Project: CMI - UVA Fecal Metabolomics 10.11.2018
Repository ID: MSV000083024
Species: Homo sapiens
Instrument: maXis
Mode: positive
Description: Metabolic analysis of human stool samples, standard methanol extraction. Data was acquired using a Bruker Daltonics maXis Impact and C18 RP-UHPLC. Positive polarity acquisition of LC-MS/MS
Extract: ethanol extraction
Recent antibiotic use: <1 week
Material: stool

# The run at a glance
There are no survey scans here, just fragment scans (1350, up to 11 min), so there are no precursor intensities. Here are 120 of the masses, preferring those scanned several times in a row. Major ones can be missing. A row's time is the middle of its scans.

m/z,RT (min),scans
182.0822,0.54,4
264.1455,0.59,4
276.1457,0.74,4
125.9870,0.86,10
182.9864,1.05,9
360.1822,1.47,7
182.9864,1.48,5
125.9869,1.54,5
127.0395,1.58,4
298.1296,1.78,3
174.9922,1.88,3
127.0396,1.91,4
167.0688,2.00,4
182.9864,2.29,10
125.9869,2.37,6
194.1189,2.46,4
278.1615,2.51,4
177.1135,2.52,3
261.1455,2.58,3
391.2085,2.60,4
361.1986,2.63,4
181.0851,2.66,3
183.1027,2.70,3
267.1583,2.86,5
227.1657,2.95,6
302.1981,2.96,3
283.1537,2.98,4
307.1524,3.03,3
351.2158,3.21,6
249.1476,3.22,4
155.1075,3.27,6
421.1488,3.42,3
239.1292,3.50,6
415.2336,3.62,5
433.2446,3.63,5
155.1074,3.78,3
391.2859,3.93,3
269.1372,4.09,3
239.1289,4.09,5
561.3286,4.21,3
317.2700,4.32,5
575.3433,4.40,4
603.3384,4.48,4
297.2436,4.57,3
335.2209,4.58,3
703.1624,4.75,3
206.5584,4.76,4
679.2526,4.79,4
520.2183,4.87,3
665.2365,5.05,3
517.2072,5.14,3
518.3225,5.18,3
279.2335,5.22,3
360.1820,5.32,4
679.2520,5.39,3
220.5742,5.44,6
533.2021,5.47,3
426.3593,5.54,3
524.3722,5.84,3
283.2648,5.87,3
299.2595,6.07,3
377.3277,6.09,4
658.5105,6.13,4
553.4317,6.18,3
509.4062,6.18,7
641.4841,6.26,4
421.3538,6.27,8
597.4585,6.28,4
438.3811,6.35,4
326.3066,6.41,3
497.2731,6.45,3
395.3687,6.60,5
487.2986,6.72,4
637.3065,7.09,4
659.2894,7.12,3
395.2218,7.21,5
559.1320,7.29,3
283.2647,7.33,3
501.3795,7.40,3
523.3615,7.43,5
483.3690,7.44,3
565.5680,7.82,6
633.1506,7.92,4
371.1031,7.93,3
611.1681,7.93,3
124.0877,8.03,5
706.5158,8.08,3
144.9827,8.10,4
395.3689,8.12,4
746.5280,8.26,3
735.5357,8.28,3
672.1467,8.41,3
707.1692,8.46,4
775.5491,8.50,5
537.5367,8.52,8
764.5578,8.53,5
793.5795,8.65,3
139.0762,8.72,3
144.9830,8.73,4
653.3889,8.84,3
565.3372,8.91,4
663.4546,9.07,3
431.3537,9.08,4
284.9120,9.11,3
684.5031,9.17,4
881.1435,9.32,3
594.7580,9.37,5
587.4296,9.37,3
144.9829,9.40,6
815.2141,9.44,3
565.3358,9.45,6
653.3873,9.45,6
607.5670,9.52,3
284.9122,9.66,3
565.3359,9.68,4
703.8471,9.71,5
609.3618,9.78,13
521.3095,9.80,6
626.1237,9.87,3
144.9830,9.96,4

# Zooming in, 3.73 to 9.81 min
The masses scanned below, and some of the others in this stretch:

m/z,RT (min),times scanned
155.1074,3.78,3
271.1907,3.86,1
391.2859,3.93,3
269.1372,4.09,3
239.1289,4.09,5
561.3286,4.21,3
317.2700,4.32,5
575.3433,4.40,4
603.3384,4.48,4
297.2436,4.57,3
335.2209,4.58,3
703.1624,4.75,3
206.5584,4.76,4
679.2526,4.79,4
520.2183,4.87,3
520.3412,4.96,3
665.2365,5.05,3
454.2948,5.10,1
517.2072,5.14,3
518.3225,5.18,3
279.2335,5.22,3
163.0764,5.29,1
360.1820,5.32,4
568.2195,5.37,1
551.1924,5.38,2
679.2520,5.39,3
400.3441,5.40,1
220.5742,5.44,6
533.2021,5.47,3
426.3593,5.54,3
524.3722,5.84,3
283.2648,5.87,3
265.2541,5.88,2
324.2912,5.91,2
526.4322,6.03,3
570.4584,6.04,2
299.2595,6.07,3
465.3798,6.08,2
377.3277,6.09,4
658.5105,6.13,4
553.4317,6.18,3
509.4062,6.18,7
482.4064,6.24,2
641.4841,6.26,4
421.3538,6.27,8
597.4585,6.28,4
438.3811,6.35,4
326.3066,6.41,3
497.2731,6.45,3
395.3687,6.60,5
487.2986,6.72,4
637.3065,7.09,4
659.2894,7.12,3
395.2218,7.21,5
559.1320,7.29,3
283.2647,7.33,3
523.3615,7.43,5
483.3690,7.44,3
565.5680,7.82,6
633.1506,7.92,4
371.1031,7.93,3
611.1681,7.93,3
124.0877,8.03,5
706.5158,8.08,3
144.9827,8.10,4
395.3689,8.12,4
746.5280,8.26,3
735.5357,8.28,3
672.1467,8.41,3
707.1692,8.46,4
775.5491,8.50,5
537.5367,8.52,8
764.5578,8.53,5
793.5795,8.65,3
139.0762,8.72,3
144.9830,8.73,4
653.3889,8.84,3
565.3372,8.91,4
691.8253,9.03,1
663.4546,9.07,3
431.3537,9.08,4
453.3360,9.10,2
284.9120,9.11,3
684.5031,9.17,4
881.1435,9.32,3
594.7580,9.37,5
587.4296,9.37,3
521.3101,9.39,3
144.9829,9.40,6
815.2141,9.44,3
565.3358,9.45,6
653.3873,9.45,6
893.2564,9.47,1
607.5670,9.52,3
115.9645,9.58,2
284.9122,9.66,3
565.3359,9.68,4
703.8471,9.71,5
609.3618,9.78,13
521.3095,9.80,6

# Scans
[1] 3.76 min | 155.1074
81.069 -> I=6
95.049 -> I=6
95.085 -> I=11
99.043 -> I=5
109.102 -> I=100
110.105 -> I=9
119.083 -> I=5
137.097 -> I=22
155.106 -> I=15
Composition C9H15O2+; not identified further. Estimated probability 1.00.
Fragment ions:
81.069: C6H9+ (C3H6O2 lost)
95.049: C6H7O+ (C3H8O lost)
95.085: C7H11+ (C2H4O2 lost)
99.043: C5H7O2+ (C4H8 lost)
109.102: C8H13+ (CH2O2 lost)
137.097: C9H13O+ (H2O lost)
155.106: precursor

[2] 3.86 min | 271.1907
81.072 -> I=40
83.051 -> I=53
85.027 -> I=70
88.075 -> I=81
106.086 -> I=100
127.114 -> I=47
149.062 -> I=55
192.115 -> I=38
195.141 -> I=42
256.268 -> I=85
By mass alone: 106.086 C4H12NO2+.

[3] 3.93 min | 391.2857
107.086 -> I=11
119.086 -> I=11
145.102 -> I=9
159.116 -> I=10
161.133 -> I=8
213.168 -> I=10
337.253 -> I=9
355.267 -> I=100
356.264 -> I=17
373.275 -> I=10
Composition C24H39O4+; not identified further. Estimated probability 1.00. Class: Steroids and steroid derivatives.
Fragment ions:
107.086: C8H11+
119.086: C9H11+
145.102: C11H13+
159.116: C12H15+
161.133: C12H17+
337.253: C24H33O+ (3 H2O lost)
355.267: C24H35O2+ (2 H2O lost)
373.275: C24H37O3+ (H2O lost)

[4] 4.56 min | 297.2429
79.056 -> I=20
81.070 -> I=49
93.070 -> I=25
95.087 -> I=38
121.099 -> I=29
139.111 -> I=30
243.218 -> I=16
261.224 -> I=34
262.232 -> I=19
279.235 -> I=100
Composition C18H33O3+; not identified further. Estimated probability 0.99.
Fragment ions:
79.056: C6H7+
81.070: C6H9+
93.070: C7H9+
95.087: C7H11+
139.111: C9H15O+
261.224: C18H29O+ (2 H2O lost)
279.235: C18H31O2+ (H2O lost)

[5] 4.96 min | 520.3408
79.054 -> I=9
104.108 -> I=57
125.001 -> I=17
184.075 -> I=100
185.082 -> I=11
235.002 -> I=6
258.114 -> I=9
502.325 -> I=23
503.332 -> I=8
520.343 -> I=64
Lipid: LPC 18:2 (C26H50NO7P, [M+H]+). Double-bond position and branching are not determined.
Fragment ions:
79.054: C6H7+
104.108: C5H14NO+
125.001: C2H6O4P+
185.082: C9H13O4+
258.114: C15H16NO3+
520.343: precursor

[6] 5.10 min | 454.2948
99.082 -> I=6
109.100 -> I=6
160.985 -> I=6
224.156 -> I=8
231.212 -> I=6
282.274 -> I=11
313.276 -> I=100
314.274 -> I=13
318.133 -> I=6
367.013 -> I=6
Lipid: LPE 16:0 (C21H44NO7P, [M+H]+).
Fragment ions:
99.082: C6H11O+
160.985: CH6O7P+
231.212: C17H27+
313.276: C19H37O3+

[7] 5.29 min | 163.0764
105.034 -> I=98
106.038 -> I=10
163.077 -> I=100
Composition C10H11O2+; not identified further. May be an in-source fragment. Estimated probability 1.00.
Fragment ions:
105.034: C7H5O+ (C3H6O lost)
163.077: precursor

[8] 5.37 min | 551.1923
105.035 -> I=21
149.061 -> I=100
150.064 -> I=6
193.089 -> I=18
Composition C30H31O10+; not identified further. Estimated probability 0.99. Class: Benzene and substituted derivatives.
Fragment ions:
105.035: C7H5O+
149.061: C9H9O2+

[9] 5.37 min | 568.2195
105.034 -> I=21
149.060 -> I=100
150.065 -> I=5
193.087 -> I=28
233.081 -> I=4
Likely formula C30H30O10 ([M+NH4]+, ion C30H34NO10+). Estimated probability 0.95.
Fragment ions:
105.034: C7H5O+
149.060: C9H9O2+
193.087: C11H13O3+
233.081: C13H13O4+
Candidates for C30H30O10 [M+NH4]+, with the chance of each:
O=C(OCCOCCOC(=O)c1ccccc1C(=O)OCCOCCOC(=O)c1ccccc1)c1ccccc1 (in silico): 0.19
other: 0.81

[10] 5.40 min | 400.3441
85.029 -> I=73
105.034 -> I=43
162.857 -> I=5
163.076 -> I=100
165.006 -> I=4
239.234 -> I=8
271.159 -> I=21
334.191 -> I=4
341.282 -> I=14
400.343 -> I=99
Composition C23H46NO4+; not identified further. Estimated probability 0.99. Class: Fatty Acyls.
Fragment ions:
85.029: C4H5O2+
105.034: C7H5O+
163.076: C10H11O2+
400.343: precursor

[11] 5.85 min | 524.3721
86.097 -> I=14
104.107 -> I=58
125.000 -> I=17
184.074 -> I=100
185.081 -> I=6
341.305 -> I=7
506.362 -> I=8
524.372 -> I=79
lysophosphatidylcholine; LPC 18:0; C26H54NO7P; [M+H]+. Branching and the place of the chain on the backbone are not determined.
Fragment ions:
86.097: C5H12N+
104.107: C5H14NO+
125.000: C2H6O4P+
184.074: C5H15NO4P+
341.305: C21H41O3+
506.362: C26H53NO6P+ (H2O lost)
524.372: precursor

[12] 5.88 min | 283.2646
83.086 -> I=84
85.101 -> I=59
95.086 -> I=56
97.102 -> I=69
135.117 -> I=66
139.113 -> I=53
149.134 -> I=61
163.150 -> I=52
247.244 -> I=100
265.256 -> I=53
Composition C18H35O2+; not identified further. May be an in-source fragment. Estimated probability 1.00.
Fragment ions:
83.086: C6H11+
85.101: C6H13+
95.086: C7H11+
97.102: C7H13+
135.117: C10H15+
139.113: C9H15O+
149.134: C11H17+
247.244: C18H31+ (2 H2O lost)
265.256: C18H33O+ (H2O lost)

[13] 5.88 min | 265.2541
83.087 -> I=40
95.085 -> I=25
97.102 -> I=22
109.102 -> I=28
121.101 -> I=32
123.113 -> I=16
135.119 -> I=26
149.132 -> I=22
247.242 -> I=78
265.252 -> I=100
Composition C18H33O+; not identified further. Estimated probability 1.00. Class: Fatty Acyls. May be an in-source fragment.
Fragment ions:
83.087: C6H11+
95.085: C7H11+
97.102: C7H13+
109.102: C8H13+
121.101: C9H13+
135.119: C10H15+
149.132: C11H17+
247.242: C18H31+ (H2O lost)
265.252: precursor

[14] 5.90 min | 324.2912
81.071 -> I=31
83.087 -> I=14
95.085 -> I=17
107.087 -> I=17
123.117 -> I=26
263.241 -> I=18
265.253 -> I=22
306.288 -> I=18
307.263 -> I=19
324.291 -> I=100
Composition C20H38NO2+; not identified further. Estimated probability 0.99.
Fragment ions:
81.071: C6H9+
83.087: C6H11+
95.085: C7H11+
107.087: C8H11+
123.117: C9H15+
265.253: C18H33O+ (C2H5NO lost)
307.263: C20H35O2+ (NH3 lost)
324.291: precursor

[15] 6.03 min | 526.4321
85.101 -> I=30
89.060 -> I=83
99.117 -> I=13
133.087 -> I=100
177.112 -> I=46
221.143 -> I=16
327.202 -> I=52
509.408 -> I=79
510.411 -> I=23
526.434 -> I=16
Likely formula C27H56O8 ([M+NH4]+, ion C27H60NO8+). Estimated probability 0.90. Class: Organooxygen compounds.
Fragment ions:
85.101: C6H13+
99.117: C7H15+
327.202: C14H31O8+
509.408: C27H57O8+ (NH3 lost)
526.434: precursor
Candidates for C27H56O8 [M+NH4]+, with the chance of each:
CCCCCCCCCCCCCOCCOCCOCCOCCOCCOCCOCCO: 0.19
CCCCCCCCCCCC(C)OCCOCCOCCOCCOCCOCCOCCO (in silico): 0.10
other: 0.71

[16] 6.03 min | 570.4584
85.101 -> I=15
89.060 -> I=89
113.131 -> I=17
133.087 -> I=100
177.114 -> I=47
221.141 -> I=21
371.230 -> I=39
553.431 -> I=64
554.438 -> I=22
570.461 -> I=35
Likely formula C29H60O9 ([M+NH4]+, ion C29H64NO9+). Estimated probability 0.95. Class: Organooxygen compounds.
Fragment ions:
85.101: C6H13+
89.060: C4H9O2+
133.087: C6H13O3+
177.114: C8H17O4+
221.141: C10H21O5+
371.230: C16H35O9+
553.431: C29H61O9+ (NH3 lost)
570.461: precursor
Candidates for C29H60O9 [M+NH4]+, with the chance of each:
CCCCCCCCCCCCCOCCOCCOCCOCCOCCOCCOCCOCCO: 0.33
CC(C)CCCCCCCCCCOCCOCCOCCOCCOCCOCCOCCOCCO: 0.07
other: 0.60

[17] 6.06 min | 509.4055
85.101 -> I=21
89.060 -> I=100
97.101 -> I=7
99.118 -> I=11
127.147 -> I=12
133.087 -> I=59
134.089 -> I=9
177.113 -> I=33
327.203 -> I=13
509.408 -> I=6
Likely formula C27H56O8 ([M+H]+, ion C27H57O8+). Estimated probability 0.96. Class: Organooxygen compounds.
Fragment ions:
85.101: C6H13+
97.101: C7H13+
99.118: C7H15+
127.147: C9H19+
327.203: C14H31O8+
509.408: precursor
Candidates for C27H56O8 [M+H]+, with the chance of each:
CCCCCCCCCCCCCOCCOCCOCCOCCOCCOCCOCCO: 0.13
CC(C)CCCCCCCCCCOCCOCCOCCOCCOCCOCCOCCO: 0.09
other: 0.78

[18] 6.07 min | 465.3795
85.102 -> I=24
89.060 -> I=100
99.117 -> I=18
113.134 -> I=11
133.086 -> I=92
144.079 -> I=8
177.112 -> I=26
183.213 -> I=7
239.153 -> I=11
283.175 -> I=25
Likely formula C25H52O7 ([M+H]+, ion C25H53O7+). Estimated probability 0.96.
Fragment ions:
85.102: C6H13+
99.117: C7H15+
113.134: C8H17+
183.213: C13H27+
283.175: C12H27O7+

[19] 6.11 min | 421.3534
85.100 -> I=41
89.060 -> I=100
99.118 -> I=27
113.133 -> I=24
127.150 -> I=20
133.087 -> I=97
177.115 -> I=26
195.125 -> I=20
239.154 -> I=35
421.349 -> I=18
Likely formula C23H48O6 ([M+H]+, ion C23H49O6+). Estimated probability 0.93. Class: Organooxygen compounds.
Fragment ions:
85.100: C6H13+
99.118: C7H15+
113.133: C8H17+
127.150: C9H19+
195.125: C8H19O5+
Candidates for C23H48O6 [M+H]+, with the chance of each:
2-[2-[2-[2-(2-tridecoxyethoxy)ethoxy]ethoxy]ethoxy]ethanol, CCCCCCCCCCCCCOCCOCCOCCOCCOCCO: 0.46
CC(C)CC(C)CC(C)CC(C)COCCOCCOCCOCCOCCO: 0.04
CC(C)CC(C)CCCC(C)CCOCCOCCOCCOCCOCCO: 0.03
other: 0.47

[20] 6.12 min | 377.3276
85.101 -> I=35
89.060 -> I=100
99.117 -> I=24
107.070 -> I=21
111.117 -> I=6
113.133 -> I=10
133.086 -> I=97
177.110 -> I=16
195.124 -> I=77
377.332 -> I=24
Likely formula C21H44O5 ([M+H]+, ion C21H45O5+). Estimated probability 0.97. Class: Organooxygen compounds.
Fragment ions:
85.101: C6H13+
99.117: C7H15+
107.070: C4H11O3+
111.117: C8H15+
113.133: C8H17+
195.124: C8H19O5+
377.332: precursor
Candidates for C21H44O5 [M+H]+, with the chance of each:
2-[2-[2-(2-tridecoxyethoxy)ethoxy]ethoxy]ethanol, CCCCCCCCCCCCCOCCOCCOCCOCCO: 0.43
2-[2-[2-[2-(11-methyldodecoxy)ethoxy]ethoxy]ethoxy]ethanol, CC(C)CCCCCCCCCCOCCOCCOCCOCCO: 0.05
other: 0.52

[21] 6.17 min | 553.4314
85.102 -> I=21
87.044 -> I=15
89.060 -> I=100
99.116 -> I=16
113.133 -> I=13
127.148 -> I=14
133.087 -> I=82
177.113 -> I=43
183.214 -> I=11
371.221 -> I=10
Likely formula C29H60O9 ([M+H]+, ion C29H61O9+). Estimated probability 0.90. Class: Organooxygen compounds.
Fragment ions:
85.102: C6H13+
87.044: C4H7O2+
89.060: C4H9O2+
99.116: C7H15+
113.133: C8H17+
127.148: C9H19+
133.087: C6H13O3+
177.113: C8H17O4+
Candidates for C29H60O9 [M+H]+, with the chance of each:
CCCCCCCCCCCCCOCCOCCOCCOCCOCCOCCOCCOCCO: 0.36
CC(C)CCCCCCCCCCOCCOCCOCCOCCOCCOCCOCCOCCO: 0.05
other: 0.59

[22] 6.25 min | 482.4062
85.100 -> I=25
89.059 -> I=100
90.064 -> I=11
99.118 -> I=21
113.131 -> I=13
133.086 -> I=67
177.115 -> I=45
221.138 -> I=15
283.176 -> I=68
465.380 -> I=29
Composition C25H56NO7+; not identified further. Estimated probability 1.00.
Fragment ions:
99.118: C7H15+
283.176: C12H27O7+
465.380: C25H53O7+ (NH3 lost)

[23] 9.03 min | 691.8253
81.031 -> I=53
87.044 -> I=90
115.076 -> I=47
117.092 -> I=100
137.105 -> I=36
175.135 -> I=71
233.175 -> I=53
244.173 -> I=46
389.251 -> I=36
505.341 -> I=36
By mass alone: 87.044 C4H7O2+.

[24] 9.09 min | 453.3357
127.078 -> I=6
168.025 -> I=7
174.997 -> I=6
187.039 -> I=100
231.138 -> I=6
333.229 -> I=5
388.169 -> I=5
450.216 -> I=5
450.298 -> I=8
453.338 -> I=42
Composition C28H46NaO3+; not identified further. This ion alone may not settle the call.

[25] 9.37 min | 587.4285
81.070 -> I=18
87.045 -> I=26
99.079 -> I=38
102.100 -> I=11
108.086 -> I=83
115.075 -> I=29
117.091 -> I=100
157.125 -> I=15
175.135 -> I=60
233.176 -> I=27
By mass alone: 87.045 C4H7O2+.

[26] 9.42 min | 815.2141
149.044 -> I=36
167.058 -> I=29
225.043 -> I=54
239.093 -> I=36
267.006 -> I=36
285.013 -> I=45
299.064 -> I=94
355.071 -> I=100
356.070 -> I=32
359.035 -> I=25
Likely siloxane background ion. Estimated probability 0.95.

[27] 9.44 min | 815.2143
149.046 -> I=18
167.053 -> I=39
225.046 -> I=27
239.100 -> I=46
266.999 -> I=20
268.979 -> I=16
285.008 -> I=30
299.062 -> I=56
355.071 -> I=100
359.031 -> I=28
Likely siloxane background ion. Estimated probability 0.95.

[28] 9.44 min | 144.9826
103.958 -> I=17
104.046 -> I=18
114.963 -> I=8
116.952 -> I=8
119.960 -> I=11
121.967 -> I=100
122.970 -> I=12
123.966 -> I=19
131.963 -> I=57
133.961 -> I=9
Likely inorganic or metal-containing ion. Estimated probability 0.80.

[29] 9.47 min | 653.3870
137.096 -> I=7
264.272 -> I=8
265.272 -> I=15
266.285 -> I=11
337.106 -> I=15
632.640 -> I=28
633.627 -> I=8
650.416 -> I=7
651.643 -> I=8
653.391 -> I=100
Tentative composition C35H57O11+. This scan alone may not settle the call.

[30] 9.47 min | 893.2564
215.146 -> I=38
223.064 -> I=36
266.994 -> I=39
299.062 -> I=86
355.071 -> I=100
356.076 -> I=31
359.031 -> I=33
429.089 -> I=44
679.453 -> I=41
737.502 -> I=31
Likely siloxane background ion. This scan alone may not settle the call. Estimated probability 0.93.

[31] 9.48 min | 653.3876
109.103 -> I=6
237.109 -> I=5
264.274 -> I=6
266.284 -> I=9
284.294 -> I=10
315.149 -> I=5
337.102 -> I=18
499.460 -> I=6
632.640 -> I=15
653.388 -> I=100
Tentative composition C35H57O11+. This scan alone may not settle the call.

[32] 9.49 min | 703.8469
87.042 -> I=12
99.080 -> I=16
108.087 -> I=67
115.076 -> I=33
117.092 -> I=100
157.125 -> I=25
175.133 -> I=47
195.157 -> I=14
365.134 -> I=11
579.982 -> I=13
Unassigned.

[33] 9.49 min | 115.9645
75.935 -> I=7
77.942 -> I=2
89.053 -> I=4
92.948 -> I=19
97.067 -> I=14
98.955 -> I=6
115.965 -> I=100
Likely inorganic or metal-containing ion. This scan alone may not settle the call. Estimated probability 0.73.

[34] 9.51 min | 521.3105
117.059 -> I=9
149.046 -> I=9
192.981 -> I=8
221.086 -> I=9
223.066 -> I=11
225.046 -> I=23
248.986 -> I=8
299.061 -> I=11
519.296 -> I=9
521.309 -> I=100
Likely siloxane background ion. This scan alone may not settle the call. Estimated probability 0.93.

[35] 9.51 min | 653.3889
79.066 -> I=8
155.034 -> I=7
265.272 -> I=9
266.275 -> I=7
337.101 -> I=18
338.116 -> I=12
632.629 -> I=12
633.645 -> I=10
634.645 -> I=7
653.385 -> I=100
Not annotated.

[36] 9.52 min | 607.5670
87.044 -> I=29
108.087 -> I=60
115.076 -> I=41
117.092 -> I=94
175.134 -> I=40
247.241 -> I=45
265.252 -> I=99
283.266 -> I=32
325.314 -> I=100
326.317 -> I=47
Tentative composition C39H75O4+. Estimated probability 0.56.
Fragment ions:
87.044: C4H7O2+
115.076: C6H11O2+
117.092: C6H13O2+
175.134: C9H19O3+
247.241: C18H31+
265.252: C18H33O+
283.266: C18H35O2+
325.314: C21H41O2+

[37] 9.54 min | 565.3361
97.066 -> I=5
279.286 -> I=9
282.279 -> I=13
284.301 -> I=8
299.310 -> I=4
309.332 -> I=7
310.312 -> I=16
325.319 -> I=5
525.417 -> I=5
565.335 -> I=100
By mass alone: 97.066 C6H9O+.

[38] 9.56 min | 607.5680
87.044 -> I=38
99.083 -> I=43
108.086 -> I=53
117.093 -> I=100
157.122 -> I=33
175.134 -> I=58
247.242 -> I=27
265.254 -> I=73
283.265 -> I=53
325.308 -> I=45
Tentative composition C39H75O4+. Estimated probability 0.56.
Fragment ions:
87.044: C4H7O2+
117.093: C6H13O2+
157.122: C9H17O2+
175.134: C9H19O3+
247.242: C18H31+
265.254: C18H33O+
283.265: C18H35O2+

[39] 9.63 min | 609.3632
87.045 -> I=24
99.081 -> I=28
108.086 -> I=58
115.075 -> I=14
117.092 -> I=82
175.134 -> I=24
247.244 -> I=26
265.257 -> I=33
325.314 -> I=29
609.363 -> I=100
By mass alone: 87.045 C4H7O2+.

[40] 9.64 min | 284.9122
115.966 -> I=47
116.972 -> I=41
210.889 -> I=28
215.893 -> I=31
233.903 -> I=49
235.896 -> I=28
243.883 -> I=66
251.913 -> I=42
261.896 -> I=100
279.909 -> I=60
Likely inorganic or metal-containing ion. This scan alone may not settle the call. Estimated probability 0.78.

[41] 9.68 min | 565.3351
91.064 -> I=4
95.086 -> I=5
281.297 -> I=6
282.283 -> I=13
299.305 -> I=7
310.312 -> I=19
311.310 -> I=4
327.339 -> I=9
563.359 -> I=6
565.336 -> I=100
No confident match or formula.

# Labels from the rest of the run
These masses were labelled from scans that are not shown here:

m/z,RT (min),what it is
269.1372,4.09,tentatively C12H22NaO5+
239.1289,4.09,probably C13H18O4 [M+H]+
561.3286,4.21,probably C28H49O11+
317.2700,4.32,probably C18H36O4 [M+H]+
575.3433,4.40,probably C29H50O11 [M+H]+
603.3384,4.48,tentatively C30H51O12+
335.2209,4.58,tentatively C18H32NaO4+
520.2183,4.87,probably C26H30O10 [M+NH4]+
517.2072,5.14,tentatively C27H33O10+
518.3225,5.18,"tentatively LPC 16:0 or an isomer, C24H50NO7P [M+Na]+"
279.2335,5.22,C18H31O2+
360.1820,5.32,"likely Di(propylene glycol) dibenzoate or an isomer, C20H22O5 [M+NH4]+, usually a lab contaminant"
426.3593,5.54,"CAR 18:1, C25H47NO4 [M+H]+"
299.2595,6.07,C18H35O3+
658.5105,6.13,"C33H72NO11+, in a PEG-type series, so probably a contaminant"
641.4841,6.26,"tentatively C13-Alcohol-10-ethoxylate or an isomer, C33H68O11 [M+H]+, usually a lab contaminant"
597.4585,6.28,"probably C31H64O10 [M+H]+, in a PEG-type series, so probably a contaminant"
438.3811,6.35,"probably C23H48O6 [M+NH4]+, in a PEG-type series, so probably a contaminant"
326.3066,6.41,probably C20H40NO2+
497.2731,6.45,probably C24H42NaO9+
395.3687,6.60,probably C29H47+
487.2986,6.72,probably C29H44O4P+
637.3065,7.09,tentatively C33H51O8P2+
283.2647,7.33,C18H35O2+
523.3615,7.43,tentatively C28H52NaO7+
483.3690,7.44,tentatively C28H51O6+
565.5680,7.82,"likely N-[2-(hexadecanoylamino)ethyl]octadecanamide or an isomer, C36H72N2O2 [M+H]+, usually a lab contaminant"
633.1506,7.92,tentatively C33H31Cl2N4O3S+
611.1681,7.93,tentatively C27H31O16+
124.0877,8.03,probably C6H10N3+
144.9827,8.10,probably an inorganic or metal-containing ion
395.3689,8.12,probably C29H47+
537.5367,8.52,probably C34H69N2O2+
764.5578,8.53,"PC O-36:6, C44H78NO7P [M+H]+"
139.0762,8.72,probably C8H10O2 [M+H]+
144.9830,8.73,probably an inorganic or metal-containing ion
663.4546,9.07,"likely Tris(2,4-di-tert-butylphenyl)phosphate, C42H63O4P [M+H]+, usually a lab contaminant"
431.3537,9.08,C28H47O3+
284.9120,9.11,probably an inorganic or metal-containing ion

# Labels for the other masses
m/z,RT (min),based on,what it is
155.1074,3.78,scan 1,C9H15O2+
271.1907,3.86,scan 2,not assigned
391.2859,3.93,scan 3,C24H39O4+
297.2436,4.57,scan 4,C18H33O3+
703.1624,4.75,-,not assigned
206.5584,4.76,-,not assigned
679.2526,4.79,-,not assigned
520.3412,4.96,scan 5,"LPC 18:2, C26H50NO7P [M+H]+"
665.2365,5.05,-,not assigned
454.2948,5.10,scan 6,"LPE 16:0, C21H44NO7P [M+H]+"
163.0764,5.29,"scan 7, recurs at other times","C10H11O2+ (perhaps background, or a peak's tail)"
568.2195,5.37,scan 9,probably C30H30O10 [M+NH4]+
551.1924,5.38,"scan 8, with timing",probably [M+H]+ of the molecule that gives 568.2195 (C30H30O10)
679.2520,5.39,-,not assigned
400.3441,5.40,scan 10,C23H46NO4+
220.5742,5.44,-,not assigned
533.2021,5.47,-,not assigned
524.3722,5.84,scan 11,"LPC 18:0, C26H54NO7P [M+H]+"
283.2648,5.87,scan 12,C18H35O2+
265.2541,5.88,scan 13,C18H33O+
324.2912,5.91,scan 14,C20H38NO2+
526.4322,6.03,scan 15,"probably C27H56O8 [M+NH4]+, in a PEG-type series, so probably a contaminant"
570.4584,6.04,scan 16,"probably C29H60O9 [M+NH4]+, in a PEG-type series, so probably a contaminant"
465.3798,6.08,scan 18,"probably C25H52O7 [M+H]+, in a PEG-type series, so probably a contaminant"
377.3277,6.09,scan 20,"probably C21H44O5 [M+H]+, in a PEG-type series, so probably a contaminant"
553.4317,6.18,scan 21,"probably C29H60O9 [M+H]+, in a PEG-type series, so probably a contaminant"
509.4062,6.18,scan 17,"probably C27H56O8 [M+H]+, in a PEG-type series, so probably a contaminant"
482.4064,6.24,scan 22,"C25H56NO7+, in a PEG-type series, so probably a contaminant"
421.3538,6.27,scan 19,"probably C23H48O6 [M+H]+, in a PEG-type series, so probably a contaminant"
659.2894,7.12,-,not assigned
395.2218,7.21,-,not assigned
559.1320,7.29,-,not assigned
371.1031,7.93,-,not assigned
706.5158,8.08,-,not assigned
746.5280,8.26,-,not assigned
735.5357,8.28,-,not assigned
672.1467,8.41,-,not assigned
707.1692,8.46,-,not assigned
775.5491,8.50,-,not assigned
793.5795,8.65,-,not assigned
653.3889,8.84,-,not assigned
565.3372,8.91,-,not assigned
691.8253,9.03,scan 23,not assigned
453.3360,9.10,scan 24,probably C28H46NaO3+
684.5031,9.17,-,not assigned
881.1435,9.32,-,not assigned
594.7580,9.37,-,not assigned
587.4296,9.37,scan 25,not assigned
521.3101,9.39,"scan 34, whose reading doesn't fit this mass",not assigned
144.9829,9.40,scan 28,probably an inorganic or metal-containing ion
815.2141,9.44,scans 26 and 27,probably a siloxane background ion
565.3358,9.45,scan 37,not assigned
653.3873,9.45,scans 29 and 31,tentatively C35H57O11+
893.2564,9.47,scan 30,probably a siloxane background ion
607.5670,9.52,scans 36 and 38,tentatively C39H75O4+
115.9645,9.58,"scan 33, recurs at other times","probably an inorganic or metal-containing ion (perhaps background, or a peak's tail)"
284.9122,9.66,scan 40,probably an inorganic or metal-containing ion
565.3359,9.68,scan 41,not assigned
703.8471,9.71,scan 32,not assigned
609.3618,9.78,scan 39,not assigned
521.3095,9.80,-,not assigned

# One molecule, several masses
- At 5.37 min, 2 masses probably come from one molecule, C30H30O10: 568.2195 [M+NH4]+ and 551.1924 [M+H]+.